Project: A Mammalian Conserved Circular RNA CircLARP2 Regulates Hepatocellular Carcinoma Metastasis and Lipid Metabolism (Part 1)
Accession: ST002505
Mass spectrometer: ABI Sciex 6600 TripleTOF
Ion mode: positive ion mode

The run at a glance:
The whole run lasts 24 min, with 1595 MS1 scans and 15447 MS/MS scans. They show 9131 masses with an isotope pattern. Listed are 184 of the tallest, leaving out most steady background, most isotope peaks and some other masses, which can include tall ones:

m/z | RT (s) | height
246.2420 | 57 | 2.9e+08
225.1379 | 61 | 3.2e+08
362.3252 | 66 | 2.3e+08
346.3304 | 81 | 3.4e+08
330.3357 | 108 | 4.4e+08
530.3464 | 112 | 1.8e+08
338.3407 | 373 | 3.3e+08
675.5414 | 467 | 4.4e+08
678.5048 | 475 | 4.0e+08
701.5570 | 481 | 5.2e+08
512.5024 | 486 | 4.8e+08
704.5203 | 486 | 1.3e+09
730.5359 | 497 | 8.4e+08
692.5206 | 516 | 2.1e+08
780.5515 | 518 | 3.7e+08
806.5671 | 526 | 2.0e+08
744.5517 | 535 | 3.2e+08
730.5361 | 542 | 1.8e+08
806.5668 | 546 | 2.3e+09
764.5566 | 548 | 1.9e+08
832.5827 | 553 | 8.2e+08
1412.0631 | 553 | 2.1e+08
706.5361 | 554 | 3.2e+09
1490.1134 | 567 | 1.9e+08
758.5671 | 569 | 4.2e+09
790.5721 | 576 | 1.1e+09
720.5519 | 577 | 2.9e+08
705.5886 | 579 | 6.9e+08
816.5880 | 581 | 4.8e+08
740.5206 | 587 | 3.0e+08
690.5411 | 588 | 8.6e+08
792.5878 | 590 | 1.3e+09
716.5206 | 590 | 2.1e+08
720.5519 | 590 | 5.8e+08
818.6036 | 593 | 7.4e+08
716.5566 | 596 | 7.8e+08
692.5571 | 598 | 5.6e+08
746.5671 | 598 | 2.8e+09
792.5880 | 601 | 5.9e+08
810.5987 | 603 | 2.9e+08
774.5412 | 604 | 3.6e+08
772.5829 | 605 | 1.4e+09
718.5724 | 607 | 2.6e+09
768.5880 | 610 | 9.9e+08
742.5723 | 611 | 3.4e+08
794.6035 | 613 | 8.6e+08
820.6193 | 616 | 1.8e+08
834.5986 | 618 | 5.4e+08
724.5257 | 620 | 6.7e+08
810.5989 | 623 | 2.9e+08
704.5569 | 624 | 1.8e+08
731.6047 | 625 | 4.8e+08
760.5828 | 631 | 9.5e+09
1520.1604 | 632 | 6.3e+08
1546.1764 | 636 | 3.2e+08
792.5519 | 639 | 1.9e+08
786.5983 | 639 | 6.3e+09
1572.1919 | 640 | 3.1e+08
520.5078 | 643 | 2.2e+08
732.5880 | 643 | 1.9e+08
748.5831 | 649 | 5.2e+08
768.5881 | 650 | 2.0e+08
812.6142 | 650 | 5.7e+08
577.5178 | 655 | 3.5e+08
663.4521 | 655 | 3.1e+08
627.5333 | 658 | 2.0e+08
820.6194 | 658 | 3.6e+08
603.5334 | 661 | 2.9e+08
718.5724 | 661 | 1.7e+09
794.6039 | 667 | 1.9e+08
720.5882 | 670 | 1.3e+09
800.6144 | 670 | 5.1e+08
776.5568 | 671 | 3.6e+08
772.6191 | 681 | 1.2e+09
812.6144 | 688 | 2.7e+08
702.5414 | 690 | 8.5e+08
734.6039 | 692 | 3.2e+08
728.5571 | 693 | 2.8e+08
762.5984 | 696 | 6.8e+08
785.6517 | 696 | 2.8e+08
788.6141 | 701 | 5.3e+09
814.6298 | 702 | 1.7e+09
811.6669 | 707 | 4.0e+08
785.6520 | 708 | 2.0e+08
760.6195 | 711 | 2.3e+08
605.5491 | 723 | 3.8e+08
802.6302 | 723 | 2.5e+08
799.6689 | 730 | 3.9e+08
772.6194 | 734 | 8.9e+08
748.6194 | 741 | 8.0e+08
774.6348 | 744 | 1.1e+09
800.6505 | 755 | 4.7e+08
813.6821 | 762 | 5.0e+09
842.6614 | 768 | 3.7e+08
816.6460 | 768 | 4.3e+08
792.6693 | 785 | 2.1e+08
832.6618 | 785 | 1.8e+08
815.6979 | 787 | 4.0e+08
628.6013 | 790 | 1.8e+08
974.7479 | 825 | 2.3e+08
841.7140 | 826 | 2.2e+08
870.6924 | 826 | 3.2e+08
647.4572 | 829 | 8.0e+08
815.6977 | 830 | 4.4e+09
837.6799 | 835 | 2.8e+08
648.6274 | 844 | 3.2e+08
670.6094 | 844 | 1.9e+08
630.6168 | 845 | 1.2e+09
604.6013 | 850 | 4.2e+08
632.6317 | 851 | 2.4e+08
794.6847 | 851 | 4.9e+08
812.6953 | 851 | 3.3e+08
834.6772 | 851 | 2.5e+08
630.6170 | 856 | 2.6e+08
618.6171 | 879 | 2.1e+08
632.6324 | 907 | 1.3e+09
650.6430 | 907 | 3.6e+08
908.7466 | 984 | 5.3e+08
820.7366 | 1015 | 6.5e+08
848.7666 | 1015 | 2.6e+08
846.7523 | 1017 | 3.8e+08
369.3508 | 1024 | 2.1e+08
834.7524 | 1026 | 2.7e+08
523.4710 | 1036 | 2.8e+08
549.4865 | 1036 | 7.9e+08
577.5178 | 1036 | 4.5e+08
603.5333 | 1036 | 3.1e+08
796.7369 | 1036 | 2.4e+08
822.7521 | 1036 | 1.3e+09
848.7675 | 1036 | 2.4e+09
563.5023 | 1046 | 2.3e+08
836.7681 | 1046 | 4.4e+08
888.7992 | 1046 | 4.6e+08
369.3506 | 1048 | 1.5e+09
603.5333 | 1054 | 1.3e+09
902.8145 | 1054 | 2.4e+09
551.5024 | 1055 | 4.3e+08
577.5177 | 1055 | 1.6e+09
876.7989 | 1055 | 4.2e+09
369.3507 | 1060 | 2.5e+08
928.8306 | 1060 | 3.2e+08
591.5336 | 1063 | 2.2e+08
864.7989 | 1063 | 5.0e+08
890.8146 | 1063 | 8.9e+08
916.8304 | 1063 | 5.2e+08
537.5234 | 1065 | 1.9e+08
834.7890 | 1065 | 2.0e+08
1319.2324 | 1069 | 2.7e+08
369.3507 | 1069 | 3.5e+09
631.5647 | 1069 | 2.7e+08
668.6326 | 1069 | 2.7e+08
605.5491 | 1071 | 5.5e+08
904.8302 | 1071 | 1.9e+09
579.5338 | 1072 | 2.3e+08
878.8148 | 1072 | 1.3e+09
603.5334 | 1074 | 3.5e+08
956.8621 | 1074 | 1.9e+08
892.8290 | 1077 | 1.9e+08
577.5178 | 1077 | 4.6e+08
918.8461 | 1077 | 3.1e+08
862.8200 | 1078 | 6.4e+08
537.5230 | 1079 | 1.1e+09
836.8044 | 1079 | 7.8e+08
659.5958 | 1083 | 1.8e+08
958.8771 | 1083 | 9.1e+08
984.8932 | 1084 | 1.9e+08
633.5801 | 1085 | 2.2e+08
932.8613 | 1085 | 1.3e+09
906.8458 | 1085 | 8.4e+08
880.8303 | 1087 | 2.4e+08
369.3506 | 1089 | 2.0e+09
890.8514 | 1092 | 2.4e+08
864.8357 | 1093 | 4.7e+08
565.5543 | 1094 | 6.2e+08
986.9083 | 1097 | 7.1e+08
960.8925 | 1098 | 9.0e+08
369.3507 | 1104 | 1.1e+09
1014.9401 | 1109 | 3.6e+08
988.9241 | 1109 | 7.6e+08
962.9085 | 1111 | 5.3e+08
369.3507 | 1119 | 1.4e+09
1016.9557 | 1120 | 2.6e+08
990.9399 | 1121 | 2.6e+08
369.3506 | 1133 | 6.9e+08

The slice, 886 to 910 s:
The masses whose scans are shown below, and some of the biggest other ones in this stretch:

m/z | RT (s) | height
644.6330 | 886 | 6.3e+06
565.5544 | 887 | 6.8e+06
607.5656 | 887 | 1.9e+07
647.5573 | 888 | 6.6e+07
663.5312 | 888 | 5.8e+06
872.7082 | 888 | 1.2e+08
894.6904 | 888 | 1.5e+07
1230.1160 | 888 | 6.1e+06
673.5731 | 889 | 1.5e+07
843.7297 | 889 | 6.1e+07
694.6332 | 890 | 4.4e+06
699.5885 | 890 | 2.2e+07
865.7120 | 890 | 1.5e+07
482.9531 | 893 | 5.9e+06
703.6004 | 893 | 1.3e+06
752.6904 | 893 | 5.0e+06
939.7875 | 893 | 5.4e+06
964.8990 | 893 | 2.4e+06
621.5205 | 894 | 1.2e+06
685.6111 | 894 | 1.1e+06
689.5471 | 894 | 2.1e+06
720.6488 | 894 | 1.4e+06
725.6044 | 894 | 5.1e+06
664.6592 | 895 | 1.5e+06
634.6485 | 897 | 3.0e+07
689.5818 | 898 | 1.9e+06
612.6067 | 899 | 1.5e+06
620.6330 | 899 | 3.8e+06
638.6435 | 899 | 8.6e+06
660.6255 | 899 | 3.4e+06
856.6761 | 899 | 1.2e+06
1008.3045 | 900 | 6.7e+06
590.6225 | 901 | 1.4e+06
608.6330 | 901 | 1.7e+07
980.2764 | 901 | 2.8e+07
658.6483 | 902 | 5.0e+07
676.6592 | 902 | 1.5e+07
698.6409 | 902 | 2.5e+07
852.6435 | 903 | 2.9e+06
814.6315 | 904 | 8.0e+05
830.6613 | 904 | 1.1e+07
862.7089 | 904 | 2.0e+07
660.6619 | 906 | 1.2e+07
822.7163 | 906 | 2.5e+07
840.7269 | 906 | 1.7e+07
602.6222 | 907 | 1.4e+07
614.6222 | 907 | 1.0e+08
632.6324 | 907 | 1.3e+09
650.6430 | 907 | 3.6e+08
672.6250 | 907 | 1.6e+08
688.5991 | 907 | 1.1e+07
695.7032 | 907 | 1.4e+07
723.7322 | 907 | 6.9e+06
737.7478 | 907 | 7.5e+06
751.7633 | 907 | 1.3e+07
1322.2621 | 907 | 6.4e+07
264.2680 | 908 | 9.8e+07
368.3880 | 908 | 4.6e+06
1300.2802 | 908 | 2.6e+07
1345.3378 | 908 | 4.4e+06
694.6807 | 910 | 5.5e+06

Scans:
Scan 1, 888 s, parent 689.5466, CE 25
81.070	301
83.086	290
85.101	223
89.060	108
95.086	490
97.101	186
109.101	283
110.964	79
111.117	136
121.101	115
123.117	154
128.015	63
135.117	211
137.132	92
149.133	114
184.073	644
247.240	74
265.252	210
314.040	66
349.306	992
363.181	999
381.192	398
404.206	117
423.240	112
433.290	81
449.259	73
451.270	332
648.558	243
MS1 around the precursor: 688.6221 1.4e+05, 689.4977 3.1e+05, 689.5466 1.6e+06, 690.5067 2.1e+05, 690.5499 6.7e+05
Fragments with one fitting formula: 149.133 C11H17+, 137.132 C10H17+, 135.117 C10H15+, 123.117 C9H15+, 121.101 C9H13+, 111.117 C8H15+, 109.101 C8H13+, 97.101 C7H13+, 95.086 C7H11+, 85.101 C6H13+, 83.086 C6H11+, 81.070 C6H9+.

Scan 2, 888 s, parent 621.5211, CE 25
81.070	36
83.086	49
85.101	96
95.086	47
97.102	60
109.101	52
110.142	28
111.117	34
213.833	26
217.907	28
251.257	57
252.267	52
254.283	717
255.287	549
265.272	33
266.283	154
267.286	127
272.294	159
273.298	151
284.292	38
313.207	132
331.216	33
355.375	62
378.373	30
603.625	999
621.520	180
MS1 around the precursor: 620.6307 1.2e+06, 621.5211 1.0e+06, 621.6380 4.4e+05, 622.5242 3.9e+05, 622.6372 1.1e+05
Composition C37H74KO4+; not identified further. This ion alone may not settle the call. Much of the strong signal is not assigned to this ion.

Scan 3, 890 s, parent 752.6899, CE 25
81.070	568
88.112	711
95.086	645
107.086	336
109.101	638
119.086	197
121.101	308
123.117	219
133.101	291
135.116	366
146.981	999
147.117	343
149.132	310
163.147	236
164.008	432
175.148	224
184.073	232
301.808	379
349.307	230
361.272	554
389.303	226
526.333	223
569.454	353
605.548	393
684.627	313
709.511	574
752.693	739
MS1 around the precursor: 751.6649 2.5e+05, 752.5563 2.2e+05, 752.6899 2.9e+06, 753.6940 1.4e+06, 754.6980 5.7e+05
Fragments with one fitting formula: 149.132 C11H17+, 147.117 C11H15+, 135.116 C10H15+, 123.117 C9H15+, 121.101 C9H13+, 119.086 C9H11+, 109.101 C8H13+, 107.086 C8H11+, 95.086 C7H11+, 88.112 C5H14N+, 81.070 C6H9+.

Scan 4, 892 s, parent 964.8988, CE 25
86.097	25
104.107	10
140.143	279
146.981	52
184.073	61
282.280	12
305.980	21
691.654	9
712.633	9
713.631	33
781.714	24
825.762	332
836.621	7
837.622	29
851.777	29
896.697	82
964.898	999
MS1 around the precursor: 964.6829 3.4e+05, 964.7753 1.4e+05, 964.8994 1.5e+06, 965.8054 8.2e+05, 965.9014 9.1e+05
Fragments with one fitting formula: 140.143 C9H18N+, 86.097 C5H12N+.

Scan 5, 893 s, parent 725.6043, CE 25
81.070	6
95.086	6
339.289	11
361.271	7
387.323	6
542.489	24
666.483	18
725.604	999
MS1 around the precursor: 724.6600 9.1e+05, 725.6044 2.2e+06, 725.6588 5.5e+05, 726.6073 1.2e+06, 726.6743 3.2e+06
Composition C45H82NaO5+; not identified further. This ion alone may not settle the call.

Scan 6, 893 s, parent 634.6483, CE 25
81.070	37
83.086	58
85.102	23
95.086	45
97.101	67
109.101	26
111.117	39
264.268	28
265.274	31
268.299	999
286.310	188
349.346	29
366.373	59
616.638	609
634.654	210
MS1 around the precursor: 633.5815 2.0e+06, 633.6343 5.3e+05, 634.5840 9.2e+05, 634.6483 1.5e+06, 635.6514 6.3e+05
Likely formula C42H83NO2 ([M+H]+, ion C42H84NO2+).
Peak formulas, by exact mass: 634.654: precursor; 616.638: C42H82NO+ (loss of H2O); 366.373: C24H48NO+; 268.299: C18H38N+; 97.101: C7H13+; 95.086: C7H11+; 83.086: C6H11+

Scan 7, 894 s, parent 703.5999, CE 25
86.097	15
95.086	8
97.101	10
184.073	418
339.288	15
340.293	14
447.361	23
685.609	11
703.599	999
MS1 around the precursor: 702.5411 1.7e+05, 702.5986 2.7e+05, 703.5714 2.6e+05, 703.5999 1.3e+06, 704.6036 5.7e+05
Not annotated.

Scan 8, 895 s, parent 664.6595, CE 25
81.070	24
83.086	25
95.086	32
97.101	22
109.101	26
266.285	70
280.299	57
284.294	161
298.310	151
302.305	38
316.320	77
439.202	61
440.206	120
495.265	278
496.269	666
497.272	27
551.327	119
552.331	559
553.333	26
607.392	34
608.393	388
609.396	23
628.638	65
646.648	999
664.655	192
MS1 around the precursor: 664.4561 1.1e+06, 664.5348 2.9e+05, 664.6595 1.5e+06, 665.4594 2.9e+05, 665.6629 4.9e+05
Likely formula C43H85NO3 ([M+H]+, ion C43H86NO3+). Much of the strong signal is not assigned to this ion.

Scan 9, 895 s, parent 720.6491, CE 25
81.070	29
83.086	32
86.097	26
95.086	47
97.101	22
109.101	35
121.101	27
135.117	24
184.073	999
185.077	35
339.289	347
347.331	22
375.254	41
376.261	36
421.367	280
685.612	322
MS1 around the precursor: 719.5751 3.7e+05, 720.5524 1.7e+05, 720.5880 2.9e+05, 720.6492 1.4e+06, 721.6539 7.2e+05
[M+NH4]+ of DG 18:1_24:2, C45H82O5 (rule-based lipid annotation). Double-bond positions are not determined.
Peak formulas, by exact mass: 685.612: C45H81O4+ (loss of H2O + NH3); 421.367: C27H49O3+; 375.254: C23H35O4+; 339.289: C21H39O3+; 95.086: C7H11+

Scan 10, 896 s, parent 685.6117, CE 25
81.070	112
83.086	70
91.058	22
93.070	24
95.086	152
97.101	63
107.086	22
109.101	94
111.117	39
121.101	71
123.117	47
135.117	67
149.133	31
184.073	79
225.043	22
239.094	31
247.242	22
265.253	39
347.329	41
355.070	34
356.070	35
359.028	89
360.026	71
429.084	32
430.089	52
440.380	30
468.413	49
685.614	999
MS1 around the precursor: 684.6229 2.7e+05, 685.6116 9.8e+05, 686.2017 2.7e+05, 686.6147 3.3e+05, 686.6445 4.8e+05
Comes out with scan 9, which has this ion among its fragments, so it may be a piece broken off in the ion source. Without that clue: Fragments with one fitting formula: 149.133 C11H17+, 135.117 C10H15+, 123.117 C9H15+, 121.101 C9H13+, 111.117 C8H15+, 109.101 C8H13+, 107.086 C8H11+, 97.101 C7H13+, 95.086 C7H11+, 93.070 C7H9+, 83.086 C6H11+, 81.070 C6H9+.

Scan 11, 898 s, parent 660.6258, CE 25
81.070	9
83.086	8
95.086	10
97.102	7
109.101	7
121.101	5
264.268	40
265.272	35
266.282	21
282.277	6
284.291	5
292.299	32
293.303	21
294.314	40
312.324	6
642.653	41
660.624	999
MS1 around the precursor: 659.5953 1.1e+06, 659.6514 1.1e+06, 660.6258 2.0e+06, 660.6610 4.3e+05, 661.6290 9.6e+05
Composition C41H83NNaO3+; not identified further. This ion alone may not settle the call.

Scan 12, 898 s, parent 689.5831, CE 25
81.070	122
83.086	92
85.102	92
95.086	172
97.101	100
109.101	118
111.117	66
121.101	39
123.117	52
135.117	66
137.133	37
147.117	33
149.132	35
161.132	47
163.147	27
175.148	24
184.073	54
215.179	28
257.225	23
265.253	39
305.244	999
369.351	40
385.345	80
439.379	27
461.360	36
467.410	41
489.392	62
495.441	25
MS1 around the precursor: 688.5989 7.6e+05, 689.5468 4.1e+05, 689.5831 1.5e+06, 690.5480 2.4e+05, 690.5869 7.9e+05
Best ion formula, uncertain: C45H78NaO3+.
Peak formulas, by exact mass: 385.345: C25H46NaO+; 369.351: C27H45+; 305.244: C18H34NaO2+; 161.132: C12H17+; 135.117: C10H15+; 123.117: C9H15+; 111.117: C8H15+; 109.101: C8H13+; 97.101: C7H13+; 95.086: C7H11+; 85.102: C6H13+; 83.086: C6H11+; 81.070: C6H9+
Chance of each structure for C45H78O3 [M+Na]+: 0.08 CCCCCCCCC=CCCCCCCCC(=O)OC1CC(O)CC2=CCC3C4CCC(C(C)CCCC(C)C)C4(C)CCC3C21C; 0.08 CCCCCCCCC=CCCCCCCCC(=O)OOC1CCC2(C)C(=CCC3C2CCC2(C)C(C(C)CCCC(C)C)CCC32)C1 (in silico); 0.84 something else

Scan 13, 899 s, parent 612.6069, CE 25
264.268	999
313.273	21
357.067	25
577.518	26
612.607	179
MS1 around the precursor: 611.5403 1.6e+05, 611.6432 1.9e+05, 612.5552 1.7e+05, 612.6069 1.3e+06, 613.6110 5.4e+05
Tentatively the lipid Cer 42:2;O2 (C42H81NO3, [M+H-2H2O]+). This ion alone may not settle the call.
Peak formulas, by exact mass: 612.607: precursor; 264.268: C18H34N+

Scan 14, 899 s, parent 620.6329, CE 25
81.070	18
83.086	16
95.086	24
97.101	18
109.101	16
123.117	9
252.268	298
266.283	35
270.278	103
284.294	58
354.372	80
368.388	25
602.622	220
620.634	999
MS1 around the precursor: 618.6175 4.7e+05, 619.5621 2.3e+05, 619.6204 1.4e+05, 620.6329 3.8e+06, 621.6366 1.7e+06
Composition C41H82NO2+; not identified further.
Peak formulas, by exact mass: 620.634: precursor; 602.622: C41H80NO+ (loss of H2O); 368.388: C24H50NO+; 354.372: C23H48NO+; 284.294: C18H38NO+; 270.278: C17H36NO+; 252.268: C17H34N+; 109.101: C8H13+; 97.101: C7H13+; 95.086: C7H11+; 83.086: C6H11+; 81.070: C6H9+

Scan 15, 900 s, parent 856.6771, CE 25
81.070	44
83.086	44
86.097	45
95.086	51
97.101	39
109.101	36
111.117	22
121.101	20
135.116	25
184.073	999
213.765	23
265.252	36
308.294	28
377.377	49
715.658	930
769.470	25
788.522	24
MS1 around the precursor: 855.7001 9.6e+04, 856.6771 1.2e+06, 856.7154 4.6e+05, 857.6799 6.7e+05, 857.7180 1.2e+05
Composition C49H95NO8P+; not identified further. Likely class: Glycerophospholipids.
Peak formulas, by exact mass: 715.658: C47H87O4+; 377.377: C26H49O+; 184.073: C5H15NO4P+; 95.086: C7H11+; 86.097: C5H12N+; 83.086: C6H11+; 81.070: C6H9+

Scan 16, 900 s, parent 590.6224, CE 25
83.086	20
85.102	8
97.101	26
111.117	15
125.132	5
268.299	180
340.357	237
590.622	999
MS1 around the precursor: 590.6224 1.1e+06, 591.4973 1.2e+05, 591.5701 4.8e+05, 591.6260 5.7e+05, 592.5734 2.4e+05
Composition C40H80NO+; not identified further.
Peak formulas, by exact mass: 590.622: precursor; 340.357: C22H46NO+; 268.299: C18H38N+; 111.117: C8H15+; 97.101: C7H13+; 83.086: C6H11+

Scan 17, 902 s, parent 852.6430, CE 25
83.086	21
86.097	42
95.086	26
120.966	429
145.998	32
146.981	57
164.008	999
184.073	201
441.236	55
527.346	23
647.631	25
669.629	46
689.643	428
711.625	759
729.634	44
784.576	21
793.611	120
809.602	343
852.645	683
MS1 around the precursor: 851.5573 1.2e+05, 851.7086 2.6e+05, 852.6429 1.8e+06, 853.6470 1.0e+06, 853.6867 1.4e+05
Composition C47H92NNaO8P+; not identified further.
Peak formulas, by exact mass: 852.645: precursor; 809.602: C45H87NaO8P+ (loss of C2H5N); 711.625: C45H84NaO4+; 669.629: C42H86O3P+; 164.008: C2H8NNaO4P+; 146.981: C2H5NaO4P+; 86.097: C5H12N+

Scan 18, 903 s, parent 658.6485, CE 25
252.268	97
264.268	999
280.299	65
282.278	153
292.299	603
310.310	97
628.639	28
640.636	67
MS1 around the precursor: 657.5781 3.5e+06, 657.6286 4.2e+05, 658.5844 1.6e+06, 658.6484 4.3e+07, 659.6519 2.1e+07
Composition C44H84NO2+; not identified further. Likely class: Sphingolipids.
Peak formulas, by exact mass: 310.310: C20H40NO+; 282.278: C18H36NO+; 280.299: C19H38N+; 264.268: C18H34N+; 252.268: C17H34N+

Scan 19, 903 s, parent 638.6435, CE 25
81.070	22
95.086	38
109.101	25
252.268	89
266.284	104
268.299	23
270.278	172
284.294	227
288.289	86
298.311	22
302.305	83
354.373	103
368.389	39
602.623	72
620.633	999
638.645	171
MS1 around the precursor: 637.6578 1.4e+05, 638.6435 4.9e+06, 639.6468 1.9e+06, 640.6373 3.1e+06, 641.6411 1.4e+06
Likely the lipid Cer 41:0;O2 (C41H83NO3, [M+H]+).
Peak formulas, by exact mass: 638.645: precursor; 620.633: C41H82NO2+ (loss of H2O); 602.623: C41H80NO+ (loss of 2 H2O); 354.373: C23H48NO+; 284.294: C18H38NO+; 270.278: C17H36NO+; 266.284: C18H36N+; 252.268: C17H34N+

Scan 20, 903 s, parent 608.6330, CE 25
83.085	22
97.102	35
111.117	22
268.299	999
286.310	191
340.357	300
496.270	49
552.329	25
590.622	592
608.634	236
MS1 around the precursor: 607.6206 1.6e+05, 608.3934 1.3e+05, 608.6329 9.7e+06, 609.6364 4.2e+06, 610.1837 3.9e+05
Likely formula C40H81NO2 ([M+H]+, ion C40H82NO2+).
Peak formulas, by exact mass: 608.634: precursor; 590.622: C40H80NO+ (loss of H2O); 340.357: C22H46NO+; 286.310: C18H40NO+; 268.299: C18H38N+

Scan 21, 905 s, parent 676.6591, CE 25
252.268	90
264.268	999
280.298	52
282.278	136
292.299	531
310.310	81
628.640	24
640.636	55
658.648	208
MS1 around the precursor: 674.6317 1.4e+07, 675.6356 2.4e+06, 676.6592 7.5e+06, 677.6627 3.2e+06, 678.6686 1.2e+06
Cer 44:2;O2, C44H85NO3, [M+H]+; ceramide by its class-specific fragments. Only the total of carbons and double bonds is known.
Peak formulas, by exact mass: 310.310: C20H40NO+; 292.299: C20H38N+; 282.278: C18H36NO+; 264.268: C18H34N+; 252.268: C17H34N+

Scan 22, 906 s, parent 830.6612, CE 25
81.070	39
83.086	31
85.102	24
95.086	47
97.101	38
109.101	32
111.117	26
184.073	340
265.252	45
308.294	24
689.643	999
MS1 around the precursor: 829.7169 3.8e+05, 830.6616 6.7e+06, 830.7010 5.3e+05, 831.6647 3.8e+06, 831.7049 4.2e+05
Composition C47H93NO8P+; not identified further. Likely class: Glycerophospholipids.
Peak formulas, by exact mass: 689.643: C45H85O4+; 265.252: C18H33O+; 184.073: C5H15NO4P+; 95.086: C7H11+

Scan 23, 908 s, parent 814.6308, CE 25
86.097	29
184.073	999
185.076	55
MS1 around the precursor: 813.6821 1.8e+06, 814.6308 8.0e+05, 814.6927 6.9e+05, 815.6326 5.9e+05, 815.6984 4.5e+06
phosphatidylcholine; PC 38:2; C46H88NO8P; [M+H]+. Only the total of carbons and double bonds is known.
Peak formulas, by exact mass: 184.073: C5H15NO4P+

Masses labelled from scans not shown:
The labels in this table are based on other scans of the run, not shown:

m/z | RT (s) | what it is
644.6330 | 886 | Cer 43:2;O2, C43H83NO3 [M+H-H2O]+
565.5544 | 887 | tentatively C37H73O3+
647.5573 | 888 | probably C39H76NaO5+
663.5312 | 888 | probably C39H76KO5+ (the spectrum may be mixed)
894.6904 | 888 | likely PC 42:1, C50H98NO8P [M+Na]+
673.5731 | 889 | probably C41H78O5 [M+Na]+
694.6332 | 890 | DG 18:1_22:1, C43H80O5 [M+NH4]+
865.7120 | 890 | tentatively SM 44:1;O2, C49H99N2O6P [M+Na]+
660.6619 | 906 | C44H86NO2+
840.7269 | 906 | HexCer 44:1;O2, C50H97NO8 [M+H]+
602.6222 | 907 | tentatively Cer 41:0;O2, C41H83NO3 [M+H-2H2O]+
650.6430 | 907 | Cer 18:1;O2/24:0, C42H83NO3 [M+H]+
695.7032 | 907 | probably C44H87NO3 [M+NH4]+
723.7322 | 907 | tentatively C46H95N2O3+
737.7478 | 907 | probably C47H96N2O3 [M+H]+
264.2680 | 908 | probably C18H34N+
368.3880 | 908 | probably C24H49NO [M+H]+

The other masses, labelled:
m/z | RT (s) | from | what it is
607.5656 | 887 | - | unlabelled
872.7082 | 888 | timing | probably [M+H]+ of the molecule that gives 894.6904 (likely PC 42:1)
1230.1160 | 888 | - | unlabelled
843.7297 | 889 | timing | probably [M+H]+ of the molecule that gives 865.7120 (tentatively SM 44:1;O2)
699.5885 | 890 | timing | probably [M+Na]+ of the molecule that gives 694.6332 (DG 18:1_22:1)
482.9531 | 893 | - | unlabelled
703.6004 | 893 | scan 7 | unlabelled
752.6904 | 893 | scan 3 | unlabelled
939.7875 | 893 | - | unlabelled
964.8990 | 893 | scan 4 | unlabelled
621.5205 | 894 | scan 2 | probably C37H74KO4+ (the spectrum may be mixed)
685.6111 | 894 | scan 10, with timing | probably an in-source fragment of the molecule that gives 720.6488 (DG 18:1_24:2)
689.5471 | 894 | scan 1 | unlabelled
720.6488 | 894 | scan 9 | DG 18:1_24:2, C45H82O5 [M+NH4]+
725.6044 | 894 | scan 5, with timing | probably [M+Na]+ of the molecule that gives 720.6488 (DG 18:1_24:2)
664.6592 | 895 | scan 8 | probably C43H85NO3 [M+H]+ (the spectrum may be mixed)
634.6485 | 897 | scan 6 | probably C42H83NO2 [M+H]+
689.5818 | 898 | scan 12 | tentatively C45H78NaO3+
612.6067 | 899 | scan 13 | tentatively Cer 42:2;O2, C42H81NO3 [M+H-2H2O]+
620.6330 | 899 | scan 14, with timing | probably [M+H-H2O]+ of the molecule that gives 638.6435 (likely Cer 41:0;O2)
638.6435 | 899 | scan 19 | likely Cer 41:0;O2, C41H83NO3 [M+H]+
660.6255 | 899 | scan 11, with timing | probably [M+Na]+ of the molecule that gives 638.6435 (likely Cer 41:0;O2)
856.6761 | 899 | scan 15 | C49H95NO8P+
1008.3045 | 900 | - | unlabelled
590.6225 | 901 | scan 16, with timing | probably [M+H-H2O]+ of the molecule that gives 608.6330 (C40H81NO2)
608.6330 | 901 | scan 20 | probably C40H81NO2 [M+H]+
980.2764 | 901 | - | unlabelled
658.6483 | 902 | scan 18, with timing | probably [M+H-H2O]+ of the molecule that gives 676.6592 (Cer 44:2;O2)
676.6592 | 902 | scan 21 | Cer 44:2;O2, C44H85NO3 [M+H]+
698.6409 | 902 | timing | probably [M+Na]+ of the molecule that gives 676.6592 (Cer 44:2;O2)
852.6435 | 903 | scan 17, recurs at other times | C47H92NNaO8P+ (perhaps background, or a peak's tail)
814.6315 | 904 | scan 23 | PC 38:2, C46H88NO8P [M+H]+
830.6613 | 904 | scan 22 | C47H93NO8P+
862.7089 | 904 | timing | probably [M+Na]+ of the molecule that gives 840.7269 (HexCer 44:1;O2)
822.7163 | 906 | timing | probably [M+H-H2O]+ of the molecule that gives 840.7269 (HexCer 44:1;O2)
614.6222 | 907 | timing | probably [M+H-2H2O]+ of the molecule that gives 650.6430 (Cer 18:1;O2/24:0)
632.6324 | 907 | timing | probably [M+H-H2O]+ of the molecule that gives 650.6430 (Cer 18:1;O2/24:0)
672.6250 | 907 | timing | probably [M+Na]+ of the molecule that gives 650.6430 (Cer 18:1;O2/24:0)
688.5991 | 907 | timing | probably [M+K]+ of the molecule that gives 650.6430 (Cer 18:1;O2/24:0)
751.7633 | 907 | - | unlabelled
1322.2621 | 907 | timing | probably [2M+Na]+ of the molecule that gives 650.6430 (Cer 18:1;O2/24:0)
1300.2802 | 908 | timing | probably [2M+H]+ of the molecule that gives 650.6430 (Cer 18:1;O2/24:0)
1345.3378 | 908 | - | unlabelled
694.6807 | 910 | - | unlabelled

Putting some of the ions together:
- At 888 s, 2 masses probably come from one molecule, likely PC 42:1 (C50H98NO8P): 894.6904 [M+Na]+ and 872.7082 [M+H]+.
- At 890 s, 2 masses probably come from one molecule, DG 18:1_22:1 (C43H80O5): 694.6332 [M+NH4]+ and 699.5885 [M+Na]+.
- At 890 s, 2 masses probably come from one molecule, tentatively SM 44:1;O2 (C49H99N2O6P): 865.7120 [M+Na]+ and 843.7297 [M+H]+.
- At 894 s, 3 masses probably come from one molecule, DG 18:1_24:2 (C45H82O5): 720.6488 [M+NH4]+, 725.6044 [M+Na]+ and 685.6111 fragment.
- At 899 s, 3 masses probably come from one molecule, likely Cer 41:0;O2 (C41H83NO3): 638.6435 [M+H]+, 660.6255 [M+Na]+ and 620.6330 [M+H-H2O]+.
- At 901 s, 2 masses probably come from one molecule, C40H81NO2: 608.6330 [M+H]+ and 590.6225 [M+H-H2O]+.
- At 902 s, 3 masses probably come from one molecule, Cer 44:2;O2 (C44H85NO3): 676.6592 [M+H]+, 698.6409 [M+Na]+ and 658.6483 [M+H-H2O]+.
- At 906 s, 3 masses probably come from one molecule, HexCer 44:1;O2 (C50H97NO8): 840.7269 [M+H]+, 862.7089 [M+Na]+ and 822.7163 [M+H-H2O]+.
- At 907 s, 7 masses probably come from one molecule, Cer 18:1;O2/24:0 (C42H83NO3): 650.6430 [M+H]+, 672.6250 [M+Na]+, 688.5991 [M+K]+, 632.6324 [M+H-H2O]+, 614.6222 [M+H-2H2O]+, 1300.2802 [2M+H]+ and 1322.2621 [2M+Na]+.